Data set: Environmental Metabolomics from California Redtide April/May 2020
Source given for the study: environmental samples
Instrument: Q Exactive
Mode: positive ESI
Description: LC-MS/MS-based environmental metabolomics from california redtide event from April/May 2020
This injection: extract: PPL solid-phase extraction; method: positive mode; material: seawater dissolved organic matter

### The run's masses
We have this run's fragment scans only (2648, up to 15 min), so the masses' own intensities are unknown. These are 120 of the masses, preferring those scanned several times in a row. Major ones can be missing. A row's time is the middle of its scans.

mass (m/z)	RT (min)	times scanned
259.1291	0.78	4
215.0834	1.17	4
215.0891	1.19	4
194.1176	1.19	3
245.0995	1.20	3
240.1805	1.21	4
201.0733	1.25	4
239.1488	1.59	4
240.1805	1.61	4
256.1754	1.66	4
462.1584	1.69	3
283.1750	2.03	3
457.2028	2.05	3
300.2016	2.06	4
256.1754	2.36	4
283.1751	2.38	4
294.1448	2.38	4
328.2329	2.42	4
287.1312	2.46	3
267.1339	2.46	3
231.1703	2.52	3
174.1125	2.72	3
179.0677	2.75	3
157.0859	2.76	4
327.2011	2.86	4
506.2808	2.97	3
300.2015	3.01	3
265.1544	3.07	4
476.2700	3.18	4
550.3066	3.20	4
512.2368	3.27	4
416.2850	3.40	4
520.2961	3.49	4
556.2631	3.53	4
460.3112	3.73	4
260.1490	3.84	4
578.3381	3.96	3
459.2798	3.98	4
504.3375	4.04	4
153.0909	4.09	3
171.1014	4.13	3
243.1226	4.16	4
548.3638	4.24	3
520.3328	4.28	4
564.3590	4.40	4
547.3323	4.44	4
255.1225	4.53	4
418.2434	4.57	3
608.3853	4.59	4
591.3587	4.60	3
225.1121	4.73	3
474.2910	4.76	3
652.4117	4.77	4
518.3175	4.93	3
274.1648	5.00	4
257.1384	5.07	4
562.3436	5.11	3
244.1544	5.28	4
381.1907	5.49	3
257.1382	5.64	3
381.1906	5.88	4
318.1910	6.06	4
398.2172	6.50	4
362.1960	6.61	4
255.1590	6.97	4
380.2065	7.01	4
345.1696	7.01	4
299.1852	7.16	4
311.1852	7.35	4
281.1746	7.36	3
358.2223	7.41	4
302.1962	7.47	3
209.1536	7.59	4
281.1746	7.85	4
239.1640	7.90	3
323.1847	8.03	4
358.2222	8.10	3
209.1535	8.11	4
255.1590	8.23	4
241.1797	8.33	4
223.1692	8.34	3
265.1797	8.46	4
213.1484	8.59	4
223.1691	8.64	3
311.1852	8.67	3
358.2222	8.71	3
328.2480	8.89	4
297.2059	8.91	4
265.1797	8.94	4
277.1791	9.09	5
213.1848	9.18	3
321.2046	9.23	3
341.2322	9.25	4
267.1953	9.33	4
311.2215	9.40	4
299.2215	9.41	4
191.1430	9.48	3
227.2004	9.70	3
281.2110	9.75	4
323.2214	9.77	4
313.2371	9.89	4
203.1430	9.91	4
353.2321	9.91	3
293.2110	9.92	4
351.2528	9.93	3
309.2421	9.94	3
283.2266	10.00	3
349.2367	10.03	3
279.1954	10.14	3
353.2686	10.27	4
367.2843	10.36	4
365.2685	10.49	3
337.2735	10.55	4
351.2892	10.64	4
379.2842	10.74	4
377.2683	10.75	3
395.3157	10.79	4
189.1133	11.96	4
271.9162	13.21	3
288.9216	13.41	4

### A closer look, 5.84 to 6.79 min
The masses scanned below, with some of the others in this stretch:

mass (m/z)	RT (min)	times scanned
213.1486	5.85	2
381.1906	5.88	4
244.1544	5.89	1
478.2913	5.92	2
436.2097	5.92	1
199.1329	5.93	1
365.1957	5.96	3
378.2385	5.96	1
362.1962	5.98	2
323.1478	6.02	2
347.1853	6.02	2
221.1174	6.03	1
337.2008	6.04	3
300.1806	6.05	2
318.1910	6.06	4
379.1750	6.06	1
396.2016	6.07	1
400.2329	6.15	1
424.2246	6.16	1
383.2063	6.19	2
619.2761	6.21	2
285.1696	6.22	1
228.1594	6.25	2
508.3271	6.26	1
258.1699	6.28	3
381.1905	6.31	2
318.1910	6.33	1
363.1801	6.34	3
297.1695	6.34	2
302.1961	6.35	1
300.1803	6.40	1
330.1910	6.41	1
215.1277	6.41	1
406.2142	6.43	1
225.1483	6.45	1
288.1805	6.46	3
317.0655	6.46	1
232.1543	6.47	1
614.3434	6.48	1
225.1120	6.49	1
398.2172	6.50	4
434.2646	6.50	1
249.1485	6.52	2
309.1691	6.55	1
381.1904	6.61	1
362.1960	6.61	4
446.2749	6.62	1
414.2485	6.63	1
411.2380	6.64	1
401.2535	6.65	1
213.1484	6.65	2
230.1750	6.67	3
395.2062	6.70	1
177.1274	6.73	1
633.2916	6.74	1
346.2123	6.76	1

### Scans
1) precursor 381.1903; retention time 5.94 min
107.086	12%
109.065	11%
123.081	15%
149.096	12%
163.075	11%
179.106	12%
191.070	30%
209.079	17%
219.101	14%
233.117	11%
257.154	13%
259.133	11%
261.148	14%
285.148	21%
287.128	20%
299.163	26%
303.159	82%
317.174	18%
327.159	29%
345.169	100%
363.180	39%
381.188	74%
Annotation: Losses from the precursor: H2O to 363.180, 2 H2O to 345.169, 3 H2O to 327.159, CH2O2 + H2O to 317.174. Small ions: 109.065 C7H9O+, 107.086 C8H11+.

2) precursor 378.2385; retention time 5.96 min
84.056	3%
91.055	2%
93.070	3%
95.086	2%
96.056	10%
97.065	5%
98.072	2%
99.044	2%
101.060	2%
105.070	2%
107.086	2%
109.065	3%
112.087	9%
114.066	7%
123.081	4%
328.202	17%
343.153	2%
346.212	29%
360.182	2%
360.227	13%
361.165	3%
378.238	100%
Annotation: Ion formula probably C20H32N3O4+.
Fragment ions: m/z 84.056 C3H6N3+; m/z 91.055 C7H7+; m/z 93.070 C7H9+; m/z 95.086 C7H11+; m/z 96.056 C4H6N3+; m/z 97.065 C6H9O+; m/z 98.072 C4H8N3+; m/z 99.044 C5H7O2+; m/z 101.060 C5H9O2+; m/z 105.070 C8H9+; m/z 107.086 C8H11+; m/z 109.065 C7H9O+; m/z 112.087 C5H10N3+; m/z 114.066 C4H8N3O+; m/z 328.202 C19H26N3O2+; m/z 346.212 C19H28N3O3+ (CH4O lost); m/z 378.238 C20H32N3O4+ precursor

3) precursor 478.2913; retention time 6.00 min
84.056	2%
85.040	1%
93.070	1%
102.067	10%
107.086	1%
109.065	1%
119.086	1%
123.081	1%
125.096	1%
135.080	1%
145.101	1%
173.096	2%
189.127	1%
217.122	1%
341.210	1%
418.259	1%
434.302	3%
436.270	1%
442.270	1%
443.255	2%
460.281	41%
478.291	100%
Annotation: Ion formula probably C25H40N3O6+.
Fragment ions: m/z 84.056 C3H6N3+; m/z 102.067 C3H8N3O+; m/z 434.302 C24H40N3O4+ (CO2 lost); m/z 460.281 C25H38N3O5+ (H2O lost); m/z 478.291 C25H40N3O6+ precursor

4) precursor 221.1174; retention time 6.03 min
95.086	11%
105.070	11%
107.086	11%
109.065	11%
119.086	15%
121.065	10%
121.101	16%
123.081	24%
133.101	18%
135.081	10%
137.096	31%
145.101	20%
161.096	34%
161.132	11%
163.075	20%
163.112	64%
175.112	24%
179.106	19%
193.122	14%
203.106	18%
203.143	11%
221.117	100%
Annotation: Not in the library, but it fragments like Eremofortin B (CC(C)=C1CC2(C)C(=CC1=O)C1OC1C(O)C2C) offset by -28.0313 = -C2H4. That gives C13H16O3 ([M+H]+). The link is tentative.
Fragment ions: m/z 95.086 C7H11+ (C6H6O3 lost); m/z 105.070 C8H9+ (C5H8O3 lost); m/z 107.086 C8H11+ (C5H6O3 lost); m/z 109.065 C7H9O+ (C6H8O2 lost); m/z 119.086 C9H11+ (C4H6O3 lost); m/z 121.065 C8H9O+ (C5H8O2 lost); m/z 145.101 C11H13+ (C2H4O3 lost); m/z 161.096 C11H13O+ (C2H4O2 lost); m/z 163.075 C10H11O2+ (C3H6O lost); m/z 163.112 C11H15O+ (C2H2O2 lost); m/z 175.112 C12H15O+ (CH2O2 lost); m/z 179.106 C11H15O2+ (C2H2O lost); m/z 193.122 C12H17O2+ (CO lost); m/z 203.106 C13H15O2+ (H2O lost); m/z 221.117 C13H17O3+ precursor

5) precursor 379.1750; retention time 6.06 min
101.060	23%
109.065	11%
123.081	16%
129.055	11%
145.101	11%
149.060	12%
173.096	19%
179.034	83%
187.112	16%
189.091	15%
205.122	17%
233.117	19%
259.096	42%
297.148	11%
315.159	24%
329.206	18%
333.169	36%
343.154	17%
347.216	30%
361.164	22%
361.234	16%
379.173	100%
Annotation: Ion C20H27O7+, likely [M+H]+ of C20H26O7; structure open.
Fragment ions: m/z 101.060 C5H9O2+; m/z 109.065 C7H9O+; m/z 129.055 C6H9O3+; m/z 145.101 C11H13+; m/z 149.060 C9H9O2+; m/z 173.096 C12H13O+; m/z 179.034 C9H7O4+; m/z 187.112 C13H15O+ (C7H12O6 lost); m/z 189.091 C12H13O2+ (C8H14O5 lost); m/z 205.122 C13H17O2+ (C7H10O5 lost); m/z 259.096 C15H15O4+ (C5H12O3 lost); m/z 297.148 C19H21O3+; m/z 343.154 C20H23O5+ (2 H2O lost); m/z 379.173 C20H27O7+ precursor
Chance of each structure for C20H26O7 [M+H]+: 0.10 Chaparrinone, CC1=CC(=O)C(O)C2(C)C1CC1OC(=O)CC3C(C)C(O)C4(O)OCC13C42; 0.90 other

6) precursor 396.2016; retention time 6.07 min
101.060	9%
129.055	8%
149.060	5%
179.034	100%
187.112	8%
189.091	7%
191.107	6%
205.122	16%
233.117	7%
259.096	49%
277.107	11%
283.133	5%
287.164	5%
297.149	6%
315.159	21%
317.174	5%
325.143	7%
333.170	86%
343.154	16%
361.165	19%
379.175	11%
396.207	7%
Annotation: Comes out with scan 5, and together they fit one molecule, C20H26O7, as [M+H]+ there and [M+NH4]+ here. The ion is then C20H30NO7+.
Fragment ions: m/z 101.060 C5H9O2+; m/z 129.055 C6H9O3+; m/z 149.060 C9H9O2+; m/z 179.034 C9H7O4+; m/z 187.112 C13H15O+; m/z 189.091 C12H13O2+; m/z 191.107 C12H15O2+; m/z 205.122 C13H17O2+ (C7H13NO5 lost); m/z 233.117 C14H17O3+ (C6H13NO4 lost); m/z 277.107 C15H17O5+ (C5H13NO2 lost); m/z 283.133 C18H19O3+; m/z 287.164 C18H23O3+ (C2H7NO4 lost); m/z 297.149 C19H21O3+; m/z 325.143 C20H21O4+; m/z 333.170 C19H25O5+ (CH5NO2 lost); m/z 343.154 C20H23O5+ (2 H2O + NH3 lost); m/z 361.165 C20H25O6+ (H2O + NH3 lost); m/z 379.175 C20H27O7+ (NH3 lost); m/z 396.207 C20H30NO7+ precursor

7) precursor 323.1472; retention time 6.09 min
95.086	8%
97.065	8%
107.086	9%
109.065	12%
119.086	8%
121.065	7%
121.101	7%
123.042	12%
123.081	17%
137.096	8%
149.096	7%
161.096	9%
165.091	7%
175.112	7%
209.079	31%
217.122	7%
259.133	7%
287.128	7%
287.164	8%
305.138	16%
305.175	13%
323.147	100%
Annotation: Ion C15H24NaO6+, likely [M+Na]+ of C15H24O6; structure open. This scan alone may not settle the call.
Fragment ions: m/z 95.086 C7H11+; m/z 97.065 C6H9O+; m/z 107.086 C8H11+; m/z 109.065 C7H9O+; m/z 119.086 C9H11+; m/z 121.065 C8H9O+; m/z 123.042 C5H8NaO2+; m/z 161.096 C11H13O+; m/z 165.091 C10H13O2+ (C5H11NaO4 lost); m/z 175.112 C12H15O+; m/z 209.079 C9H14NaO4+ (C6H10O2 lost); m/z 217.122 C14H17O2+; m/z 323.147 C15H24NaO6+ precursor

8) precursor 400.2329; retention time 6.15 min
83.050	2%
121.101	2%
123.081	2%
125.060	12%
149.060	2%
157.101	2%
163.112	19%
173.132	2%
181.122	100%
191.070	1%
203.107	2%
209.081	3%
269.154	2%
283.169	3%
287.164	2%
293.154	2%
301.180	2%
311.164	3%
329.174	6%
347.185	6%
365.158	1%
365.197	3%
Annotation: Ion C20H34NO7+, likely [M+NH4]+ of C20H30O7; structure open. This scan alone may not settle the call.
Fragment ions: m/z 125.060 C7H9O2+; m/z 163.112 C11H15O+; m/z 181.122 C11H17O2+

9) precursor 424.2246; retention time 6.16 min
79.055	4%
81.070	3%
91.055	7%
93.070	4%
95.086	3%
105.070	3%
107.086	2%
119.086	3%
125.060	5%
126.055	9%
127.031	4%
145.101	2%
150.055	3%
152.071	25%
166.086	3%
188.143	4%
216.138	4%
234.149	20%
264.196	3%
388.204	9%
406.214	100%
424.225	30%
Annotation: Ion C23H35ClNO4+, likely [M+H]+ of C23H34ClNO4; structure open.
Fragment ions: m/z 91.055 C7H7+; m/z 93.070 C7H9+; m/z 125.060 C7H9O2+; m/z 126.055 C6H8NO2+; m/z 152.071 C8H10NO2+; m/z 234.149 C14H20NO2+ (C9H15ClO2 lost); m/z 388.204 C23H31ClNO2+ (2 H2O lost); m/z 406.214 C23H33ClNO3+ (H2O lost); m/z 424.225 C23H35ClNO4+ precursor

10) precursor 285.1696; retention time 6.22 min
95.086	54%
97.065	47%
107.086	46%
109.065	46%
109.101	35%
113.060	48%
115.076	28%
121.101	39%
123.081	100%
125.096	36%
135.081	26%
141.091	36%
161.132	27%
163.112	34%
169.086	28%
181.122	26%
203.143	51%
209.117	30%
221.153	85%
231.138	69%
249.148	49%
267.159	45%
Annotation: Ion C15H25O5+, likely [M+H]+ of C15H24O5; structure open.
Fragment ions: m/z 95.086 C7H11+ (C8H14O5 lost); m/z 97.065 C6H9O+ (C9H16O4 lost); m/z 107.086 C8H11+ (C7H14O5 lost); m/z 109.065 C7H9O+ (C8H16O4 lost); m/z 109.101 C8H13+ (C7H12O5 lost); m/z 113.060 C6H9O2+ (C9H16O3 lost); m/z 115.076 C6H11O2+ (C9H14O3 lost); m/z 125.096 C8H13O+ (C7H12O4 lost); m/z 141.091 C8H13O2+ (C7H12O3 lost); m/z 161.132 C12H17+ (C3H8O5 lost); m/z 163.112 C11H15O+ (C4H10O4 lost); m/z 169.086 C9H13O3+ (C6H12O2 lost); m/z 181.122 C11H17O2+ (C4H8O3 lost); m/z 203.143 C14H19O+; m/z 209.117 C12H17O3+ (C3H8O2 lost); m/z 221.153 C14H21O2+ (CH2O2 + H2O lost); m/z 231.138 C15H19O2+ (3 H2O lost); m/z 249.148 C15H21O3+ (2 H2O lost)

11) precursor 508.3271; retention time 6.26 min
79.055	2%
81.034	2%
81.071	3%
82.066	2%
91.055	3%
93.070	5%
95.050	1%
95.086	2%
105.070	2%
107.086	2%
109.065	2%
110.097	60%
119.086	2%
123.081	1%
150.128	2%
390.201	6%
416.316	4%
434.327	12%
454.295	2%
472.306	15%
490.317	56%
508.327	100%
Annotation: The ion is C28H46NO7+.
Fragment ions: m/z 81.071 C6H9+; m/z 91.055 C7H7+; m/z 93.070 C7H9+; m/z 110.097 C7H12N+; m/z 416.316 C26H42NO3+ (C2H4O4 lost); m/z 434.327 C26H44NO4+ (C2H2O3 lost); m/z 472.306 C28H42NO5+ (2 H2O lost); m/z 490.317 C28H44NO6+ (H2O lost); m/z 508.327 C28H46NO7+ precursor

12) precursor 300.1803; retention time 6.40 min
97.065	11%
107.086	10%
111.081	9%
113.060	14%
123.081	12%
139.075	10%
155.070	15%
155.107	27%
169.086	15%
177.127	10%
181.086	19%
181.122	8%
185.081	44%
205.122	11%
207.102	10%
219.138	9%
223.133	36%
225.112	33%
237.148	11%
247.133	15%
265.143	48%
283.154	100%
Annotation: Ion C15H26NO5+, likely [M+NH4]+ of C15H22O5; structure open.
Fragment ions: m/z 97.065 C6H9O+; m/z 107.086 C8H11+ (C7H15NO5 lost); m/z 111.081 C7H11O+ (C8H15NO4 lost); m/z 113.060 C6H9O2+ (C9H17NO3 lost); m/z 139.075 C8H11O2+ (C7H15NO3 lost); m/z 155.070 C8H11O3+ (C7H15NO2 lost); m/z 155.107 C9H15O2+ (C6H11NO3 lost); m/z 169.086 C9H13O3+ (C6H13NO2 lost); m/z 177.127 C12H17O+ (C3H9NO4 lost); m/z 181.086 C10H13O3+ (C5H13NO2 lost); m/z 181.122 C11H17O2+ (C4H9NO3 lost); m/z 185.081 C9H13O4+ (C6H13NO lost); m/z 205.122 C13H17O2+; m/z 207.102 C12H15O3+; m/z 219.138 C14H19O2+; m/z 223.133 C13H19O3+ (C2H7NO2 lost); m/z 225.112 C12H17O4+ (C3H9NO lost); m/z 237.148 C14H21O3+ (CH5NO2 lost); m/z 247.133 C15H19O3+ (2 H2O + NH3 lost); m/z 265.143 C15H21O4+ (H2O + NH3 lost)

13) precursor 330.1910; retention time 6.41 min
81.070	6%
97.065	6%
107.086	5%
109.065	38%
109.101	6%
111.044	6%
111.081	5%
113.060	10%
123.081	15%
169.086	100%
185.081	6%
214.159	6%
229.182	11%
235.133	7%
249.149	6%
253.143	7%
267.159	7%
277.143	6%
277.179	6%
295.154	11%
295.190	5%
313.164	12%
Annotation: Ion C16H28NO6+, likely [M+NH4]+ of C16H24O6; structure open.
Fragment ions: m/z 81.070 C6H9+; m/z 97.065 C6H9O+; m/z 107.086 C8H11+; m/z 109.065 C7H9O+; m/z 109.101 C8H13+; m/z 111.044 C6H7O2+; m/z 111.081 C7H11O+; m/z 113.060 C6H9O2+; m/z 169.086 C9H13O3+ (C7H15NO3 lost); m/z 185.081 C9H13O4+ (C7H15NO2 lost); m/z 214.159 C15H20N+; m/z 235.133 C14H19O3+; m/z 249.149 C15H21O3+; m/z 253.143 C14H21O4+ (C2H7NO2 lost); m/z 267.159 C15H23O4+ (CH5NO2 lost); m/z 277.143 C16H21O4+ (2 H2O + NH3 lost); m/z 295.154 C16H23O5+ (H2O + NH3 lost)

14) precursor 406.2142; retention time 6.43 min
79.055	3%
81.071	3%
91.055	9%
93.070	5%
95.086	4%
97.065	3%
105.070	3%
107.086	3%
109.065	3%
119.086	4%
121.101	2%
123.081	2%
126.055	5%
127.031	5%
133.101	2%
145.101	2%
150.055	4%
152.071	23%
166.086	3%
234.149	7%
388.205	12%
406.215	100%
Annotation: Candidate ion formulas, none certain: C22H33NO4P+, score 0.55. The first would be C22H32NO4P as [M+H]+. Assuming C22H33NO4P+: fragment formulas: 388.205 C22H31NO3P+, 145.101 C11H13+, 119.086 C9H11+, 109.065 C7H9O+, 107.086 C8H11+, 105.070 C8H9+, 97.065 C6H9O+, 95.086 C7H11+, 93.070 C7H9+, 91.055 C7H7+, 81.071 C6H9+, 79.055 C6H7+. Losses from the precursor: H2O to 388.205.

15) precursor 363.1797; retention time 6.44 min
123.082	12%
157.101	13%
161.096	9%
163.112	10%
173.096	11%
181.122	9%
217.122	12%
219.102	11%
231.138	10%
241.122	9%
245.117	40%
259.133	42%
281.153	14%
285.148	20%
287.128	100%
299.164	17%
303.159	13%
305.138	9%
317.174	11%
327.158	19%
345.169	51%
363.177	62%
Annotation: Losses from the precursor: C2H4O2 to 303.159, CH2O2 + H2O to 299.164, C6H10O4 to 217.122. Small ions: 173.096 C12H13O+, 163.112 C11H15O+, 161.096 C11H13O+.

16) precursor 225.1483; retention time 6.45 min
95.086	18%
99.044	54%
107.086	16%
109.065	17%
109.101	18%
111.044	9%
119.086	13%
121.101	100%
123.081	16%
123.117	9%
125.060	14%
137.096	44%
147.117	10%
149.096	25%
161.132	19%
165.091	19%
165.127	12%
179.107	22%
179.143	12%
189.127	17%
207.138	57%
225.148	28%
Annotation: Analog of 7-methylidene-10-oxo-4-propan-2-ylundec-5-enoic acid (C=C(C=CC(CCC(=O)O)C(C)C)CCC(C)=O); mass difference -28.0313, -C2H4. So [M+H]+ of C13H20O3. The formula is firmer than the structure.
Fragment ions: m/z 95.086 C7H11+ (C6H10O3 lost); m/z 99.044 C5H7O2+ (C8H14O lost); m/z 107.086 C8H11+ (C5H10O3 lost); m/z 109.065 C7H9O+ (C6H12O2 lost); m/z 109.101 C8H13+ (C5H8O3 lost); m/z 119.086 C9H11+ (C4H10O3 lost); m/z 125.060 C7H9O2+ (C6H12O lost); m/z 147.117 C11H15+ (C2H6O3 lost); m/z 161.132 C12H17+ (CH2O2 + H2O lost); m/z 165.091 C10H13O2+ (C3H8O lost); m/z 165.127 C11H17O+ (C2H4O2 lost); m/z 179.107 C11H15O2+ (C2H6O lost); m/z 189.127 C13H17O+ (2 H2O lost); m/z 207.138 C13H19O2+ (H2O lost); m/z 225.148 C13H21O3+ precursor

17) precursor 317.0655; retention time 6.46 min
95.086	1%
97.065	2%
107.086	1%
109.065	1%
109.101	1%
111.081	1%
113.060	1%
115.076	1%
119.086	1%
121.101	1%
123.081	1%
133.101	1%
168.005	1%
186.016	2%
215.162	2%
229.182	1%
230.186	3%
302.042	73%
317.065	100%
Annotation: The ion is C16H13O7+.
Fragment ions: m/z 302.042 C15H10O7+•; m/z 317.065 C16H13O7+ precursor

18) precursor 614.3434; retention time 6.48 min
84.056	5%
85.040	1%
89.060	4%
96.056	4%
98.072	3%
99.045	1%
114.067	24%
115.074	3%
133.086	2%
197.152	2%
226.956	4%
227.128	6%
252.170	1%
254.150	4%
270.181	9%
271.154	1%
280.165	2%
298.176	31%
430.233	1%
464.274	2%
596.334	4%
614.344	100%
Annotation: Losses from the precursor: H2O to 596.334. Small ions: 114.067 C4H8N3O+, 98.072 C4H8N3+, 96.056 C4H6N3+, 89.060 C4H9O2+, 84.056 C3H6N3+.

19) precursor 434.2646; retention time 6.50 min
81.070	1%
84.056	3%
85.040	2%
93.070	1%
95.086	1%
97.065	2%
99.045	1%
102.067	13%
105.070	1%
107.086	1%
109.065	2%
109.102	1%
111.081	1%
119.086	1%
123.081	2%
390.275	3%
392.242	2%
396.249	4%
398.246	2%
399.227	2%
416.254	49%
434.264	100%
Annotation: Ion C23H36N3O5+, likely [M+H]+ of C23H35N3O5; structure open.
Fragment ions: m/z 84.056 C3H6N3+; m/z 97.065 C6H9O+; m/z 102.067 C3H8N3O+; m/z 390.275 C22H36N3O3+ (CO2 lost); m/z 396.249 C20H34N3O5+ (C3H2 lost); m/z 416.254 C23H34N3O4+ (H2O lost); m/z 434.264 C23H36N3O5+ precursor

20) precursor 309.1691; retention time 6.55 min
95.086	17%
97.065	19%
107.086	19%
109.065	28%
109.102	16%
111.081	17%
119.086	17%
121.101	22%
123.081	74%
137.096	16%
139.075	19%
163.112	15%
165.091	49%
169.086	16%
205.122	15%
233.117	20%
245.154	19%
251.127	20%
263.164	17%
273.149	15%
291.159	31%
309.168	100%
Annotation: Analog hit: artemisinin | CC1CCC2C(C)C(=O)OC3OC4(C)CCC1C32OO4 | [M+H-H2O]+ | delta +44.0262 | +C2H4O. Ion formula C17H25O5+. The formula is firmer than the structure.
Fragment ions: m/z 95.086 C7H11+; m/z 97.065 C6H9O+; m/z 107.086 C8H11+; m/z 109.065 C7H9O+; m/z 111.081 C7H11O+ (C10H14O4 lost); m/z 119.086 C9H11+ (C8H14O5 lost); m/z 139.075 C8H11O2+ (C9H14O3 lost); m/z 163.112 C11H15O+ (C6H10O4 lost); m/z 165.091 C10H13O2+ (C7H12O3 lost); m/z 205.122 C13H17O2+ (C4H8O3 lost); m/z 233.117 C14H17O3+ (C3H8O2 lost); m/z 245.154 C16H21O2+ (CH2O2 + H2O lost); m/z 263.164 C16H23O3+ (CH2O2 lost); m/z 273.149 C17H21O3+ (2 H2O lost); m/z 291.159 C17H23O4+ (H2O lost); m/z 309.168 C17H25O5+ precursor

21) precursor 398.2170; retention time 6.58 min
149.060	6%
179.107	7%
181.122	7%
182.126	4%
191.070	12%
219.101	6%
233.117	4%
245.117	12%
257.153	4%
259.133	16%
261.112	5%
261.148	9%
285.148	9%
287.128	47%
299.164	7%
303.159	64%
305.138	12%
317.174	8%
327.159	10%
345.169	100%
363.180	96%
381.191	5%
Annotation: Ion C20H32NO7+, likely [M+NH4]+ of C20H28O7; structure open.

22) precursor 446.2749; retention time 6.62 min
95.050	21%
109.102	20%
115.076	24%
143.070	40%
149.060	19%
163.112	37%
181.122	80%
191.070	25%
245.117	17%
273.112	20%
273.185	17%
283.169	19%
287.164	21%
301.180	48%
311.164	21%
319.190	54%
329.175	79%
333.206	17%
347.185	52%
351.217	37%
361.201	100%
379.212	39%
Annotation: Ion C22H40NO8+, likely [M+NH4]+ of C22H36O8; structure open.
Fragment ions: m/z 95.050 C6H7O+; m/z 109.102 C8H13+; m/z 115.076 C6H11O2+; m/z 143.070 C7H11O3+; m/z 149.060 C9H9O2+; m/z 163.112 C11H15O+; m/z 181.122 C11H17O2+; m/z 191.070 C11H11O3+; m/z 245.117 C15H17O3+; m/z 283.169 C19H23O2+; m/z 301.180 C19H25O3+; m/z 319.190 C19H27O4+; m/z 329.175 C20H25O4+; m/z 333.206 C20H29O4+; m/z 347.185 C20H27O5+; m/z 351.217 C20H31O5+; m/z 361.201 C21H29O5+; m/z 379.212 C21H31O6+

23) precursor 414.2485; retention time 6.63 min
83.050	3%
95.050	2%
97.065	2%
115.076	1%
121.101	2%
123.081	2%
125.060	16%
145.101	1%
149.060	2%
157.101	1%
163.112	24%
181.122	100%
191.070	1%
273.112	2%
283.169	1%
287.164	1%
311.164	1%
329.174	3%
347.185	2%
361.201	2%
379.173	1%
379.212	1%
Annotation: Ion C21H36NO7+, likely [M+NH4]+ of C21H32O7; structure open.
Fragment ions: m/z 125.060 C7H9O2+; m/z 163.112 C11H15O+; m/z 181.122 C11H17O2+

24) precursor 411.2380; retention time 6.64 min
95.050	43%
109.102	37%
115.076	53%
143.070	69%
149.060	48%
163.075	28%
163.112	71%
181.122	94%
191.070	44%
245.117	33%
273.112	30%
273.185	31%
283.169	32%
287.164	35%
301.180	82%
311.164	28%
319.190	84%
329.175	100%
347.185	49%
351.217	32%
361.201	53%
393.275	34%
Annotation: Elutes with scan 22, and together they fit one molecule, C22H36O8, as [M+NH4]+ there and [M+H-H2O]+ here. From this scan alone: Losses from the precursor: C2H4O2 to 351.217. Small ions: 163.112 C11H15O+, 143.070 C7H11O3+, 115.076 C6H11O2+, 109.102 C8H13+, 95.050 C6H7O+.

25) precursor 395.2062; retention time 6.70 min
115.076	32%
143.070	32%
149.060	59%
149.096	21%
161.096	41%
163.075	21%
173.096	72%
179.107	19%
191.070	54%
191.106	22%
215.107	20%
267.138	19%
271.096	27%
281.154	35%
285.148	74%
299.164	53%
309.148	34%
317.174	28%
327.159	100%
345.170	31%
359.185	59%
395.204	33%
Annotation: Ion C21H31O7+, likely [M+H]+ of C21H30O7; structure open.
Fragment ions: m/z 115.076 C6H11O2+; m/z 143.070 C7H11O3+; m/z 149.060 C9H9O2+; m/z 161.096 C11H13O+; m/z 163.075 C10H11O2+; m/z 173.096 C12H13O+; m/z 179.107 C11H15O2+; m/z 191.070 C11H11O3+; m/z 191.106 C12H15O2+; m/z 215.107 C14H15O2+ (C7H16O5 lost); m/z 267.138 C18H19O2+; m/z 281.154 C19H21O2+; m/z 299.164 C19H23O3+; m/z 345.170 C20H25O5+; m/z 359.185 C21H27O5+ (2 H2O lost); m/z 395.204 C21H31O7+ precursor

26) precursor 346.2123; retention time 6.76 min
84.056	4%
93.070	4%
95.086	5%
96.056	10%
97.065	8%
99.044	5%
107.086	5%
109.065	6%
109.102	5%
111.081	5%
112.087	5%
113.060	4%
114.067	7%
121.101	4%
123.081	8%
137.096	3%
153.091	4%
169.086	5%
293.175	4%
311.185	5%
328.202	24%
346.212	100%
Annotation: Losses from the precursor: H2O to 328.202. Small ions: 114.067 C4H8N3O+, 113.060 C6H9O2+, 112.087 C5H10N3+, 111.081 C7H11O+, 109.102 C8H13+, 109.065 C7H9O+, 107.086 C8H11+, 99.044 C5H7O2+, 97.065 C6H9O+, 96.056 C4H6N3+, 95.086 C7H11+, 93.070 C7H9+, 84.056 C3H6N3+.

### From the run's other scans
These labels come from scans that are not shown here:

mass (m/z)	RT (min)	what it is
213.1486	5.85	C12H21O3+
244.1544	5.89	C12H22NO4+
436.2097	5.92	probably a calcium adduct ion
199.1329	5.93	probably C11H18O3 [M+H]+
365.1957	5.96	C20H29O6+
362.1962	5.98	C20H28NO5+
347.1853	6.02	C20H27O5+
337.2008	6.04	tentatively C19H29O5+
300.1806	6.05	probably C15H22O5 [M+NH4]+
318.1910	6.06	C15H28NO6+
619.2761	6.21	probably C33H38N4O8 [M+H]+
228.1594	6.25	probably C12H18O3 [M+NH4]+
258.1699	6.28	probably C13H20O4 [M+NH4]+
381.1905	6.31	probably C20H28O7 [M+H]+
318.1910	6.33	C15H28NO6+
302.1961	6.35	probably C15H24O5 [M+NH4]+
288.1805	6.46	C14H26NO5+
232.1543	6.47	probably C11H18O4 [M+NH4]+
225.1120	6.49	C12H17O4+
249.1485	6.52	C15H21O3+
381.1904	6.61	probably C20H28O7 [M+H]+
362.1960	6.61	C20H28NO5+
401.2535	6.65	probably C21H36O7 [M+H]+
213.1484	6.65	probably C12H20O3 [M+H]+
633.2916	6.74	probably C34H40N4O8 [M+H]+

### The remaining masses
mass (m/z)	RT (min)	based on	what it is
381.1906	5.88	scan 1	unknown
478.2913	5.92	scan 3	tentatively C25H40N3O6+
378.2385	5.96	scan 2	tentatively C20H32N3O4+
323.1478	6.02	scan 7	probably C15H24O6 [M+Na]+
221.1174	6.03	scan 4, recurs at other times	probably C13H16O3 [M+H]+ (perhaps background, or a peak's tail)
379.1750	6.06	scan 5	probably C20H26O7 [M+H]+
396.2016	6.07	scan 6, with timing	probably [M+NH4]+ of the molecule that gives 379.1750 (C20H26O7)
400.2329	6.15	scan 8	probably C20H30O7 [M+NH4]+
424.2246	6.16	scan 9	probably C23H34ClNO4 [M+H]+
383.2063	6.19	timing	probably [M+H]+ of the molecule that gives 400.2329 (C20H30O7)
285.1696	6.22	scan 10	probably C15H24O5 [M+H]+
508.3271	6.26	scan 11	C28H46NO7+
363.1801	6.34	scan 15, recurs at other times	unknown (perhaps background, or a peak's tail)
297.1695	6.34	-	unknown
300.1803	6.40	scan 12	probably C15H22O5 [M+NH4]+
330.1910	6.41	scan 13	probably C16H24O6 [M+NH4]+
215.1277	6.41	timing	probably [M+H]+ of the molecule that gives 232.1543 (C11H18O4)
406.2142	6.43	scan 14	unknown
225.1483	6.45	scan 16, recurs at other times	probably C13H20O3 [M+H]+ (perhaps background, or a peak's tail)
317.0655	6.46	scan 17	C16H13O7+
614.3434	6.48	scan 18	unknown
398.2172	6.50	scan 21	probably C20H28O7 [M+NH4]+
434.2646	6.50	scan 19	probably C23H35N3O5 [M+H]+
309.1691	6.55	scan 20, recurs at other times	C17H25O5+ (perhaps background, or a peak's tail)
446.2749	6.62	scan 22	probably C22H36O8 [M+NH4]+
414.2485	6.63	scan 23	probably C21H32O7 [M+NH4]+
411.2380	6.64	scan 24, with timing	probably [M+H-H2O]+ of the molecule that gives 446.2749 (C22H36O8)
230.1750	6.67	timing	probably [M+NH4]+ of the molecule that gives 213.1484 (C12H20O3)
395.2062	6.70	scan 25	probably C21H30O7 [M+H]+
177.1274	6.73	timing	probably [M+H-2H2O]+ of the molecule that gives 213.1484 (C12H20O3)
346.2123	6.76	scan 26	unknown

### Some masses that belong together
- At 6.06 min, 2 masses probably come from one molecule, C20H26O7: 379.1750 [M+H]+ and 396.2016 [M+NH4]+.
- At 6.15 min, 2 masses probably come from one molecule, C20H30O7: 400.2329 [M+NH4]+ and 383.2063 [M+H]+.
- At 6.47 min, 2 masses probably come from one molecule, C11H18O4: 232.1543 [M+NH4]+ and 215.1277 [M+H]+.
- At 6.62 min, 2 masses probably come from one molecule, C22H36O8: 446.2749 [M+NH4]+ and 411.2380 [M+H-H2O]+.
- At 6.65 min, 3 masses probably come from one molecule, C12H20O3: 213.1484 [M+H]+, 230.1750 [M+NH4]+ and 177.1274 [M+H-2H2O]+.